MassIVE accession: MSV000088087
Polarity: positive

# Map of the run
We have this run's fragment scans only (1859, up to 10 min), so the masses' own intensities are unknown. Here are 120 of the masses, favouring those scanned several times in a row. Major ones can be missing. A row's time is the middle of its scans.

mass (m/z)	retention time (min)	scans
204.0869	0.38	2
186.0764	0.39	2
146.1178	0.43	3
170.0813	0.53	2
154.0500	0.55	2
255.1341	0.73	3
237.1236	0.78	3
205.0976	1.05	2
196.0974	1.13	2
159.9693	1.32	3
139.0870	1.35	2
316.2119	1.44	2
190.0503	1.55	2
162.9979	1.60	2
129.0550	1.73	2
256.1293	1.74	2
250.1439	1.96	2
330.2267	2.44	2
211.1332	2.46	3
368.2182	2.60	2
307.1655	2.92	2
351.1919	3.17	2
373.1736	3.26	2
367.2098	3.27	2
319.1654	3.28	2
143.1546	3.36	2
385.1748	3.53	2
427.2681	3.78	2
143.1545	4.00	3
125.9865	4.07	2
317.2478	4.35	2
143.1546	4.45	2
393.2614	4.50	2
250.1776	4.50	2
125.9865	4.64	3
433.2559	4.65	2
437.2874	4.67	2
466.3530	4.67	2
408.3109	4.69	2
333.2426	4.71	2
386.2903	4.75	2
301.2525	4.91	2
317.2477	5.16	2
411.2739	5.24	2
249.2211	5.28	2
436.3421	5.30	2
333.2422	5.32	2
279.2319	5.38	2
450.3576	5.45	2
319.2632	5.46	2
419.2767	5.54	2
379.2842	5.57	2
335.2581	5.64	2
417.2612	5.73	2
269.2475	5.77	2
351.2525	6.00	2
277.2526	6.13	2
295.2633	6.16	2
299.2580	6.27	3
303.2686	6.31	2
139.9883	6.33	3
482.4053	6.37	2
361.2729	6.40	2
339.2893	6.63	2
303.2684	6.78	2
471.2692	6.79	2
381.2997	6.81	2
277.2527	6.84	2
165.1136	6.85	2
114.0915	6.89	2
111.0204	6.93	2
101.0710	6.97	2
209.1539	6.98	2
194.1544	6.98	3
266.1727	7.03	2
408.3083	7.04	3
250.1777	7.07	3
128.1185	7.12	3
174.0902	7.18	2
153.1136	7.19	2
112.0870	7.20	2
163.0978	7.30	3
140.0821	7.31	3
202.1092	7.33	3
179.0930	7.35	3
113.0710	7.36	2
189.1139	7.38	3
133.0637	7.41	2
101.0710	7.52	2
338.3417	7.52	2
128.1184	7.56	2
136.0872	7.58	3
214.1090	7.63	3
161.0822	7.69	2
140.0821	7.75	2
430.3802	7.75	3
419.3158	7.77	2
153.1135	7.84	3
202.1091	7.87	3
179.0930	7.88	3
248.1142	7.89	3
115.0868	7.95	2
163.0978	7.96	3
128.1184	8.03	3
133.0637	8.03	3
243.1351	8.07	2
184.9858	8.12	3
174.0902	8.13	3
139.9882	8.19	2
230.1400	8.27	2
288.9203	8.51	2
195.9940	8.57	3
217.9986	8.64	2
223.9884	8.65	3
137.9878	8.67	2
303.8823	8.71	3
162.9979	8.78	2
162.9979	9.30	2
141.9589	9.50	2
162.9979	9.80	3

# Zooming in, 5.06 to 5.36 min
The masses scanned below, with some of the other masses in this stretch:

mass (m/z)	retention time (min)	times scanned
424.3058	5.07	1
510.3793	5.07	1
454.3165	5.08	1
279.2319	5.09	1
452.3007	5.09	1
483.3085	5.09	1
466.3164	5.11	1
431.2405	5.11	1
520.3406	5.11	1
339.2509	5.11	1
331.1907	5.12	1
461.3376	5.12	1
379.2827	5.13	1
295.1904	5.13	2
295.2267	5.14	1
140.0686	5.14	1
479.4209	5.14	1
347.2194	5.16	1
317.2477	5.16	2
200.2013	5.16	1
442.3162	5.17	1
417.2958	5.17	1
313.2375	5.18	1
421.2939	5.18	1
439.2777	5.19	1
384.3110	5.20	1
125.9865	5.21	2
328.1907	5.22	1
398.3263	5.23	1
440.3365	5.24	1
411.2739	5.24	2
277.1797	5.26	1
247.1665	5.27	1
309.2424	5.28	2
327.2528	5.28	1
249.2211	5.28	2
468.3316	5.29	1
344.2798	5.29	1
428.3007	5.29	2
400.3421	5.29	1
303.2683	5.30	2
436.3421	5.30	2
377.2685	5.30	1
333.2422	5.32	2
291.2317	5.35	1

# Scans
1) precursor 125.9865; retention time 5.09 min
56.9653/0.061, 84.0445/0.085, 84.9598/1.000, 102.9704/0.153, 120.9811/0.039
Probably not a sample metabolite as such: calcium adduct ion, CaC3H4NO2+.

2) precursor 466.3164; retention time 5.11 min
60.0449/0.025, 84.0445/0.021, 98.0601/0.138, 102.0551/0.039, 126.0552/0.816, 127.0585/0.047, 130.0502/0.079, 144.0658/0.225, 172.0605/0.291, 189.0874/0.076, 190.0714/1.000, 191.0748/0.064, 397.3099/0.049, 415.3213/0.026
Best formula C26H43NO6 as [M+H]+; not identified further.
Assigned peaks: 190.0714 C7H12NO5+; 172.0605 C7H10NO4+; 144.0658 C6H10NO3+; 130.0502 C5H8NO3+; 126.0552 C6H8NO2+; 98.0601 C5H8NO+

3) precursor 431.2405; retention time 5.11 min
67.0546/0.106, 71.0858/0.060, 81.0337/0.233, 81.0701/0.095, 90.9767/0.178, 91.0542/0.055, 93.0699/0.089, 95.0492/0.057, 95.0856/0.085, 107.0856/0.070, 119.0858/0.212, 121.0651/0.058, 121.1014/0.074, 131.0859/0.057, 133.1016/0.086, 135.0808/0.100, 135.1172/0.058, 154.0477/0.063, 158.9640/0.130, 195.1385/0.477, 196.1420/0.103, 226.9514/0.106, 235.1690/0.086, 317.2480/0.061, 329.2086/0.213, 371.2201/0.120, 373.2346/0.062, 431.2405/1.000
Tentative composition C23H36NaO6+.
Assigned peaks: 431.2405 precursor; 373.2346 C21H34NaO4+; 371.2201 C21H32NaO4+; 329.2086 C19H30NaO3+; 317.2480 C21H33O2+; 235.1690 C15H23O2+; 195.1385 C12H19O2+; 135.1172 C10H15+; 135.0808 C9H11O+; 133.1016 C10H13+; 131.0859 C10H11+; 121.1014 C9H13+; 121.0651 C8H9O+; 119.0858 C9H11+; 107.0856 C8H11+; 95.0856 C7H11+; 95.0492 C6H7O+; 93.0699 C7H9+; 91.0542 C7H7+; 81.0701 C6H9+; 81.0337 C5H5O+; 71.0858 C5H11+; 67.0546 C5H7+

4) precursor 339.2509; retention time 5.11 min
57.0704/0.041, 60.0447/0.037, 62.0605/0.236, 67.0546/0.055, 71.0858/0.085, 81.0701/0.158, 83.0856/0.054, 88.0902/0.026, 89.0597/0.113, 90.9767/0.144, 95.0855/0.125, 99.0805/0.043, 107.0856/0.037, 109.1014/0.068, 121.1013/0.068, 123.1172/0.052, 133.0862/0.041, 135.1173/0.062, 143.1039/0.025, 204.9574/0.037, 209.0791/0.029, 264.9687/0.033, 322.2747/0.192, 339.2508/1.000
Ion formula C18H36NaO4+; adduct and structure open.
Assigned peaks: 339.2508 precursor; 135.1173 C10H15+; 123.1172 C9H15+; 121.1013 C9H13+; 109.1014 C8H13+; 107.0856 C8H11+; 99.0805 C6H11O+; 95.0855 C7H11+; 83.0856 C6H11+; 81.0701 C6H9+; 71.0858 C5H11+; 67.0546 C5H7+; 57.0704 C4H9+

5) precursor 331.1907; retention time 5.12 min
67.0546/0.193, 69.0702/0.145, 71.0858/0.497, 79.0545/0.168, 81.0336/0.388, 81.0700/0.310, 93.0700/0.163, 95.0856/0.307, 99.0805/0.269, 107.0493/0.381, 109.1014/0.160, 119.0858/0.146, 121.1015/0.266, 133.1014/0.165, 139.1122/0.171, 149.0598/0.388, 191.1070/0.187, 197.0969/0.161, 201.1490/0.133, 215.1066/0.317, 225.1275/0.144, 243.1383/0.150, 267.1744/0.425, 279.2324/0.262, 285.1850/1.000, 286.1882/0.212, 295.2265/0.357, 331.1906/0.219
Ion formula C20H27O4+; adduct and structure open.
Assigned peaks: 331.1906 precursor; 285.1850 C19H25O2+; 267.1744 C19H23O+; 243.1383 C16H19O2+; 225.1275 C16H17O+; 215.1066 C14H15O2+; 201.1490 C11H21O3+; 197.0969 C14H13O+; 191.1070 C12H15O2+; 149.0598 C9H9O2+; 139.1122 C9H15O+; 133.1014 C10H13+; 121.1015 C9H13+; 119.0858 C9H11+; 109.1014 C8H13+; 107.0493 C7H7O+; 99.0805 C6H11O+; 95.0856 C7H11+; 93.0700 C7H9+; 81.0700 C6H9+; 81.0336 C5H5O+; 79.0545 C6H7+; 71.0858 C5H11+; 69.0702 C5H9+; 67.0546 C5H7+

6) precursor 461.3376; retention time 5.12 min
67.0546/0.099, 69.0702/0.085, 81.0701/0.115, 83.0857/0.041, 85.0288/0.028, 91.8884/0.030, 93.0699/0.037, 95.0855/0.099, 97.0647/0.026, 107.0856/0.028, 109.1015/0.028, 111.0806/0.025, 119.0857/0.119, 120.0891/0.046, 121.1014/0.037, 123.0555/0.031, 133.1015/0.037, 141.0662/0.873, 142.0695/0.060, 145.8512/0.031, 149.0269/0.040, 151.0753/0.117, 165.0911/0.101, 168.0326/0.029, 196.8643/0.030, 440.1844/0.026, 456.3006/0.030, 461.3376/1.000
Tentative composition C27H45N2O4+.
Assigned peaks: 461.3376 precursor; 165.0911 C10H13O2+; 151.0753 C9H11O2+; 141.0662 C6H9N2O2+; 133.1015 C10H13+; 121.1014 C9H13+; 119.0857 C9H11+; 95.0855 C7H11+; 93.0699 C7H9+; 83.0857 C6H11+; 81.0701 C6H9+; 69.0702 C5H9+; 67.0546 C5H7+

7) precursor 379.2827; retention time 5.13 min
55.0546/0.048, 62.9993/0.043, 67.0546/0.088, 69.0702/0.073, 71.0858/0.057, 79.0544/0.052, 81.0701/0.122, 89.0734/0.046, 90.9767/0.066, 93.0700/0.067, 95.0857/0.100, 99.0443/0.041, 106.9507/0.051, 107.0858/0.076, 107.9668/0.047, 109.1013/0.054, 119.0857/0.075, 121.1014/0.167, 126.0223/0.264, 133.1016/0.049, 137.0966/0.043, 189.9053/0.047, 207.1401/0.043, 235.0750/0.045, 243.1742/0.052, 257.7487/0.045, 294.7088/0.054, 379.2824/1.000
Tentative composition C21H40NaO4+. Another ion of the same compound would help confirm this.
Assigned peaks: 379.2824 precursor; 137.0966 C9H13O+; 133.1016 C10H13+; 121.1014 C9H13+; 119.0857 C9H11+; 109.1013 C8H13+; 107.0858 C8H11+; 99.0443 C5H7O2+; 95.0857 C7H11+; 93.0700 C7H9+; 81.0701 C6H9+; 79.0544 C6H7+; 71.0858 C5H11+; 69.0702 C5H9+; 67.0546 C5H7+; 55.0546 C4H7+

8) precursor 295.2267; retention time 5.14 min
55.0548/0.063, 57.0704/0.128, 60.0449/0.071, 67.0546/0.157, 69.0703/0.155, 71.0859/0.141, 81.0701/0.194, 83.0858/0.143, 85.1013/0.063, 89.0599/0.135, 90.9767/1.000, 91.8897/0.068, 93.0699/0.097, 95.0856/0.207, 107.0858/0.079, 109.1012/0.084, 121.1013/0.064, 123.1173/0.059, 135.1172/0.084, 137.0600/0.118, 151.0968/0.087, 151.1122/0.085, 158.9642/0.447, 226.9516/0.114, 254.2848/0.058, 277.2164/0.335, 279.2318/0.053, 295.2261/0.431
Ion C18H31O3+, likely [M+H]+ of C18H30O3; structure open.
Assigned peaks: 295.2261 precursor; 277.2164 C18H29O2+; 151.1122 C10H15O+; 137.0600 C8H9O2+; 135.1172 C10H15+; 123.1173 C9H15+; 121.1013 C9H13+; 109.1012 C8H13+; 107.0858 C8H11+; 95.0856 C7H11+; 93.0699 C7H9+; 85.1013 C6H13+; 83.0858 C6H11+; 81.0701 C6H9+; 71.0859 C5H11+; 69.0703 C5H9+; 67.0546 C5H7+; 57.0704 C4H9+; 55.0548 C4H7+

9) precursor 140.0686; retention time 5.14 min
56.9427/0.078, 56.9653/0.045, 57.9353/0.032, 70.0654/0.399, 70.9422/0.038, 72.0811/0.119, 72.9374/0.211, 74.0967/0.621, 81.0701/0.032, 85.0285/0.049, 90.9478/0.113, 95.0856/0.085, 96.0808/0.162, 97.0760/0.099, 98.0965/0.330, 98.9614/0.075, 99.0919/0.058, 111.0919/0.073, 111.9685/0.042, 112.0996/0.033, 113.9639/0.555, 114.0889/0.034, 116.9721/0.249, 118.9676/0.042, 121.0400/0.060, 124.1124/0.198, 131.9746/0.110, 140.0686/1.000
Low-mass fragments fit 72.0811 C4H10N+, 70.0654 C4H8N+. Often a marker: 70.0654 (proline immonium); isomers are possible.

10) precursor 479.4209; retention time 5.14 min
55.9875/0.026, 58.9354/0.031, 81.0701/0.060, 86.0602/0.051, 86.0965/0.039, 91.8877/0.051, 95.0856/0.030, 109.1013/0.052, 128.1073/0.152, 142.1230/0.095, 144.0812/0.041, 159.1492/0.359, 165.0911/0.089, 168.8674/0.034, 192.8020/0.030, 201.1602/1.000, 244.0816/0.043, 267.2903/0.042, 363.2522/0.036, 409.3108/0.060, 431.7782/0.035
Ion C29H55N2O3+, likely [M+H]+ of C29H54N2O3; structure open.
Assigned peaks: 201.1602 C10H21N2O2+; 165.0911 C10H13O2+; 159.1492 C8H19N2O+; 144.0812 C10H10N+; 142.1230 C8H16NO+; 128.1073 C7H14NO+; 109.1013 C8H13+; 86.0602 C4H8NO+; 81.0701 C6H9+

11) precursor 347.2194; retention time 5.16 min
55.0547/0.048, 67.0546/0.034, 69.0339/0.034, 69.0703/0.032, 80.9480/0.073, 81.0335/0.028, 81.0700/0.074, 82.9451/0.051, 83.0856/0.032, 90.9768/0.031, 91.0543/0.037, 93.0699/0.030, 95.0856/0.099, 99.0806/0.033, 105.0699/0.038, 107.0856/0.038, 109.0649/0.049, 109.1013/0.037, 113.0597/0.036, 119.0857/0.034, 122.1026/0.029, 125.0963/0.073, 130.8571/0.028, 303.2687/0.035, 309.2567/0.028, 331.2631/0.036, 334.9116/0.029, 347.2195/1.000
Ion formula C19H32NaO4+; adduct and structure open. Another ion of the same compound would help confirm this.
Assigned peaks: 347.2195 precursor; 125.0963 C8H13O+; 119.0857 C9H11+; 113.0597 C6H9O2+; 109.1013 C8H13+; 109.0649 C7H9O+; 107.0856 C8H11+; 105.0699 C8H9+; 99.0806 C6H11O+; 95.0856 C7H11+; 93.0699 C7H9+; 91.0543 C7H7+; 83.0856 C6H11+; 81.0700 C6H9+; 81.0335 C5H5O+; 69.0703 C5H9+; 69.0339 C4H5O+; 67.0546 C5H7+; 55.0547 C4H7+

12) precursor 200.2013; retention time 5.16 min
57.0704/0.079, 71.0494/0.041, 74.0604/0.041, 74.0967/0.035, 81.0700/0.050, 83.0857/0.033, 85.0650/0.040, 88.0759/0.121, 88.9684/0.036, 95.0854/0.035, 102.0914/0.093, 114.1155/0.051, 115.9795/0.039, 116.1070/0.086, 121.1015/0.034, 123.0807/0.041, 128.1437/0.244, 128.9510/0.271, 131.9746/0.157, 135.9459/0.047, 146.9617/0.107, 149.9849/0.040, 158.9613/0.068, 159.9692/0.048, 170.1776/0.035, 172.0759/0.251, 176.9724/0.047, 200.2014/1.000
Tentative composition C12H26NO+.

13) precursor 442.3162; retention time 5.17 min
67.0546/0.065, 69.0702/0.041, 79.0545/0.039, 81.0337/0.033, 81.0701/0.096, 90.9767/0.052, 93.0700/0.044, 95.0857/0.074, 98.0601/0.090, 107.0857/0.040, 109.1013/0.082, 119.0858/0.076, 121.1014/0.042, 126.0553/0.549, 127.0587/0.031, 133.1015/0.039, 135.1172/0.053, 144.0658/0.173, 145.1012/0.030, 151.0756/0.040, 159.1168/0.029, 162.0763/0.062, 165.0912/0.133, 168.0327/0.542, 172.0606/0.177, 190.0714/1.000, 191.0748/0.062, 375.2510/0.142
Ion formula C24H44NO6+; adduct and structure open.
Assigned peaks: 190.0714 C7H12NO5+; 172.0606 C7H10NO4+; 165.0912 C10H13O2+; 162.0763 C6H12NO4+; 151.0756 C9H11O2+; 144.0658 C6H10NO3+; 135.1172 C10H15+; 126.0553 C6H8NO2+; 121.1014 C9H13+; 119.0858 C9H11+; 109.1013 C8H13+; 98.0601 C5H8NO+; 95.0857 C7H11+; 93.0700 C7H9+; 81.0701 C6H9+; 69.0702 C5H9+; 67.0546 C5H7+

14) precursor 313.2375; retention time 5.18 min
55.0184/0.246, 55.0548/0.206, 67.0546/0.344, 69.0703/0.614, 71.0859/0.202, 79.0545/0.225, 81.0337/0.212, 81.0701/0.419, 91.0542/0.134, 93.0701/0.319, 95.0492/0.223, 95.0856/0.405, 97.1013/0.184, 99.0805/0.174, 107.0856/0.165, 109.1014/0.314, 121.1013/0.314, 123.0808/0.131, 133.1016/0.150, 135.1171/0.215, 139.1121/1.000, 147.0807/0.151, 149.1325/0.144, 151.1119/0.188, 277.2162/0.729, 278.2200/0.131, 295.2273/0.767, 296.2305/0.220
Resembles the [M+H]+ spectrum of FA 18:3;O (m/z 295.2268); the precursor differs by +H2O. That gives C18H33O4+. Treat the relationship as a lead only.
Assigned peaks: 295.2273 C18H31O3+; 277.2162 C18H29O2+; 151.1119 C10H15O+; 149.1325 C11H17+; 139.1121 C9H15O+; 135.1171 C10H15+; 133.1016 C10H13+; 123.0808 C8H11O+; 121.1013 C9H13+; 109.1014 C8H13+; 107.0856 C8H11+; 99.0805 C6H11O+; 97.1013 C7H13+; 95.0856 C7H11+; 95.0492 C6H7O+; 93.0701 C7H9+; 91.0542 C7H7+; 81.0701 C6H9+; 81.0337 C5H5O+; 79.0545 C6H7+; 71.0859 C5H11+; 69.0703 C5H9+; 67.0546 C5H7+; 55.0548 C4H7+

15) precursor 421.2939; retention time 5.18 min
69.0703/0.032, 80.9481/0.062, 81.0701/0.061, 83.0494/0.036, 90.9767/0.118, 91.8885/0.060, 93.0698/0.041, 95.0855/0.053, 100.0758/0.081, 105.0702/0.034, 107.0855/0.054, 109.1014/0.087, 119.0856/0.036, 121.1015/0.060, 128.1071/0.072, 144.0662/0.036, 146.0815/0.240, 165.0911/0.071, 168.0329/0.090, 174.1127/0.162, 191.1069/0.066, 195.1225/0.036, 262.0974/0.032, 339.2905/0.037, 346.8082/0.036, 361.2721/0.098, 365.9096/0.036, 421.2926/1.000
Neutral losses: C2H4O2 to 361.2721. Low-mass fragments fit 174.1127 C8H16NO3+, 146.0815 C6H12NO3+, 144.0662 C6H10NO3+, 128.1071 C7H14NO+, 121.1015 C9H13+, 119.0856 C9H11+, 109.1014 C8H13+, 107.0855 C8H11+, 105.0702 C8H9+, 100.0758 C5H10NO+, 95.0855 C7H11+, 93.0698 C7H9+, 83.0494 C5H7O+, 81.0701 C6H9+, 69.0703 C5H9+.

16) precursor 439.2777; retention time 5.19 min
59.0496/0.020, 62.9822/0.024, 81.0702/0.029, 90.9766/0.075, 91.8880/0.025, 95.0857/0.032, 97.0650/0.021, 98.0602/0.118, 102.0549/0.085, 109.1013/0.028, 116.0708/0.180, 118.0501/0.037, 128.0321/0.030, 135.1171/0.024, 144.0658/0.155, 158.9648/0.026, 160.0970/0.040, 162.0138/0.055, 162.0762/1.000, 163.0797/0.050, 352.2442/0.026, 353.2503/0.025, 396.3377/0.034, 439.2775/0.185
Ion C21H40N2NaO6+, likely [M+Na]+ of C21H40N2O6; structure open. This scan alone may not settle the call.
Assigned peaks: 439.2775 precursor; 162.0762 C6H12NO4+; 144.0658 C6H10NO3+; 116.0708 C5H10NO2+; 102.0549 C4H8NO2+; 98.0602 C5H8NO+

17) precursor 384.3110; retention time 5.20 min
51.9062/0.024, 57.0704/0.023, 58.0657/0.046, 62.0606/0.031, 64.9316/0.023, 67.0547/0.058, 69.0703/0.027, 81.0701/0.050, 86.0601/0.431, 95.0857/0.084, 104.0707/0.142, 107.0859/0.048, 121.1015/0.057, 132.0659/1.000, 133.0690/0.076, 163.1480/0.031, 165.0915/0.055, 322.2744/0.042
Ion formula C22H42NO4+; adduct and structure open. Class: Carboxylic acids and derivatives. This scan alone may not settle the call.
Assigned peaks: 322.2744 C20H36NO2+; 165.0915 C10H13O2+; 132.0659 C5H10NO3+; 121.1015 C9H13+; 107.0859 C8H11+; 104.0707 C4H10NO2+; 95.0857 C7H11+; 86.0601 C4H8NO+; 81.0701 C6H9+; 67.0547 C5H7+; 58.0657 C3H8N+

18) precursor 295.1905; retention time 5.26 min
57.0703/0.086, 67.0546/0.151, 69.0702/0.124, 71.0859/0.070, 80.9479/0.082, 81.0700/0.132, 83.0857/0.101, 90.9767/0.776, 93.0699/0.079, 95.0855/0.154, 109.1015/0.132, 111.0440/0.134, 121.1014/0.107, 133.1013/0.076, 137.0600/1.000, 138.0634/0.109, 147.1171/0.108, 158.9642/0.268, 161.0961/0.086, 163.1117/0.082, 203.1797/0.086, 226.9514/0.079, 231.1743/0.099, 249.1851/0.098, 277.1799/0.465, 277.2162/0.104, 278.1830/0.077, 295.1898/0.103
[M+H]+ of C17H26O4; a weak lead is 6-Gingerol, CCCCCC(O)CC(=O)CCc1ccc(O)c(OC)c1 or something close to it.
Assigned peaks: 295.1898 precursor; 277.1799 C17H25O3+; 249.1851 C16H25O2+; 231.1743 C16H23O+; 203.1797 C15H23+; 163.1117 C11H15O+; 161.0961 C11H13O+; 147.1171 C11H15+; 137.0600 C8H9O2+; 133.1013 C10H13+; 121.1014 C9H13+; 111.0440 C6H7O2+; 109.1015 C8H13+; 95.0855 C7H11+; 93.0699 C7H9+; 83.0857 C6H11+; 81.0700 C6H9+; 71.0859 C5H11+; 69.0702 C5H9+; 67.0546 C5H7+; 57.0703 C4H9+
Candidates for C17H26O4 [M+H]+, with the chance of each: 28% 6-Gingerol, CCCCCC(O)CC(=O)CCc1ccc(O)c(OC)c1; 4% Nordihydrocapsiate, COc1cc(COC(=O)CCCCCC(C)C)ccc1O; 68% none of these

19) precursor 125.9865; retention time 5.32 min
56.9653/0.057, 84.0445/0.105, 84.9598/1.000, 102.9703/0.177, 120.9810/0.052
Probably not a sample metabolite as such: calcium adduct ion, CaC3H4NO2+.

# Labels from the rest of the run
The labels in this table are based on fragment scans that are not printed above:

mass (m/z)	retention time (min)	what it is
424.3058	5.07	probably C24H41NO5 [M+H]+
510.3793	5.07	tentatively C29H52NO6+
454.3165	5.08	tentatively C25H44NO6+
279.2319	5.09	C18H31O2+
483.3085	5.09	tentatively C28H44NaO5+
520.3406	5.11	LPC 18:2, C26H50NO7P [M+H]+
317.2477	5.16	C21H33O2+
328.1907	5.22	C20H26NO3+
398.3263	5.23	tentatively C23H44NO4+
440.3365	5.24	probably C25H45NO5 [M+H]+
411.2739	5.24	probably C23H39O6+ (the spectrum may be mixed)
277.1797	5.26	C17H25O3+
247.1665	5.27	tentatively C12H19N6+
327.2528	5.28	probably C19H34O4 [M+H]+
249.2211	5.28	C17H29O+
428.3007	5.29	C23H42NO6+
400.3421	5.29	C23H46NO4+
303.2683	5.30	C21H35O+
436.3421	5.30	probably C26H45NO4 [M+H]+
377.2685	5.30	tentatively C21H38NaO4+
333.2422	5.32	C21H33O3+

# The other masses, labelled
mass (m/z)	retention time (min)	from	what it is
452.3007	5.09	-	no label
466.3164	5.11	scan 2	probably C26H43NO6 [M+H]+
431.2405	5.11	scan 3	tentatively C23H36NaO6+
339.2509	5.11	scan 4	C18H36NaO4+
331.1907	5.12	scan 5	C20H27O4+
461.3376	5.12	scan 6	tentatively C27H45N2O4+
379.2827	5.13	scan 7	tentatively C21H40NaO4+
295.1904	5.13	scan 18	tentatively 6-Gingerol or an isomer, C17H26O4 [M+H]+
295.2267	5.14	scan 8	probably C18H30O3 [M+H]+
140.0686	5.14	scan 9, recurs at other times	no label (perhaps background, or a peak's tail)
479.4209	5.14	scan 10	probably C29H54N2O3 [M+H]+
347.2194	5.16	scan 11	probably C19H32NaO4+
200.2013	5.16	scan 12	tentatively C12H26NO+
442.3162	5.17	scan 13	C24H44NO6+
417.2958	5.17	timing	probably [M+H]+ of the molecule that gives 439.2777 (C21H40N2O6)
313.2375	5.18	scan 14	C18H33O4+
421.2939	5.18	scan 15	no label
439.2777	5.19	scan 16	probably C21H40N2O6 [M+Na]+
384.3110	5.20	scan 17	probably C22H42NO4+
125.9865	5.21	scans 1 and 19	probably a calcium adduct ion
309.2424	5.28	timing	probably [M+H-H2O]+ of the molecule that gives 327.2528 (C19H34O4)
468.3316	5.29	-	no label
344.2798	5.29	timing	probably [M+NH4]+ of the molecule that gives 327.2528 (C19H34O4)
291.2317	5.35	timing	probably [M+H-2H2O]+ of the molecule that gives 327.2528 (C19H34O4)

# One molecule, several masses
- At 5.19 min, 2 masses probably come from one molecule, C21H40N2O6: 439.2777 [M+Na]+ and 417.2958 [M+H]+.
- At 5.28 min, 4 masses probably come from one molecule, C19H34O4: 327.2528 [M+H]+, 344.2798 [M+NH4]+, 309.2424 [M+H-H2O]+ and 291.2317 [M+H-2H2O]+.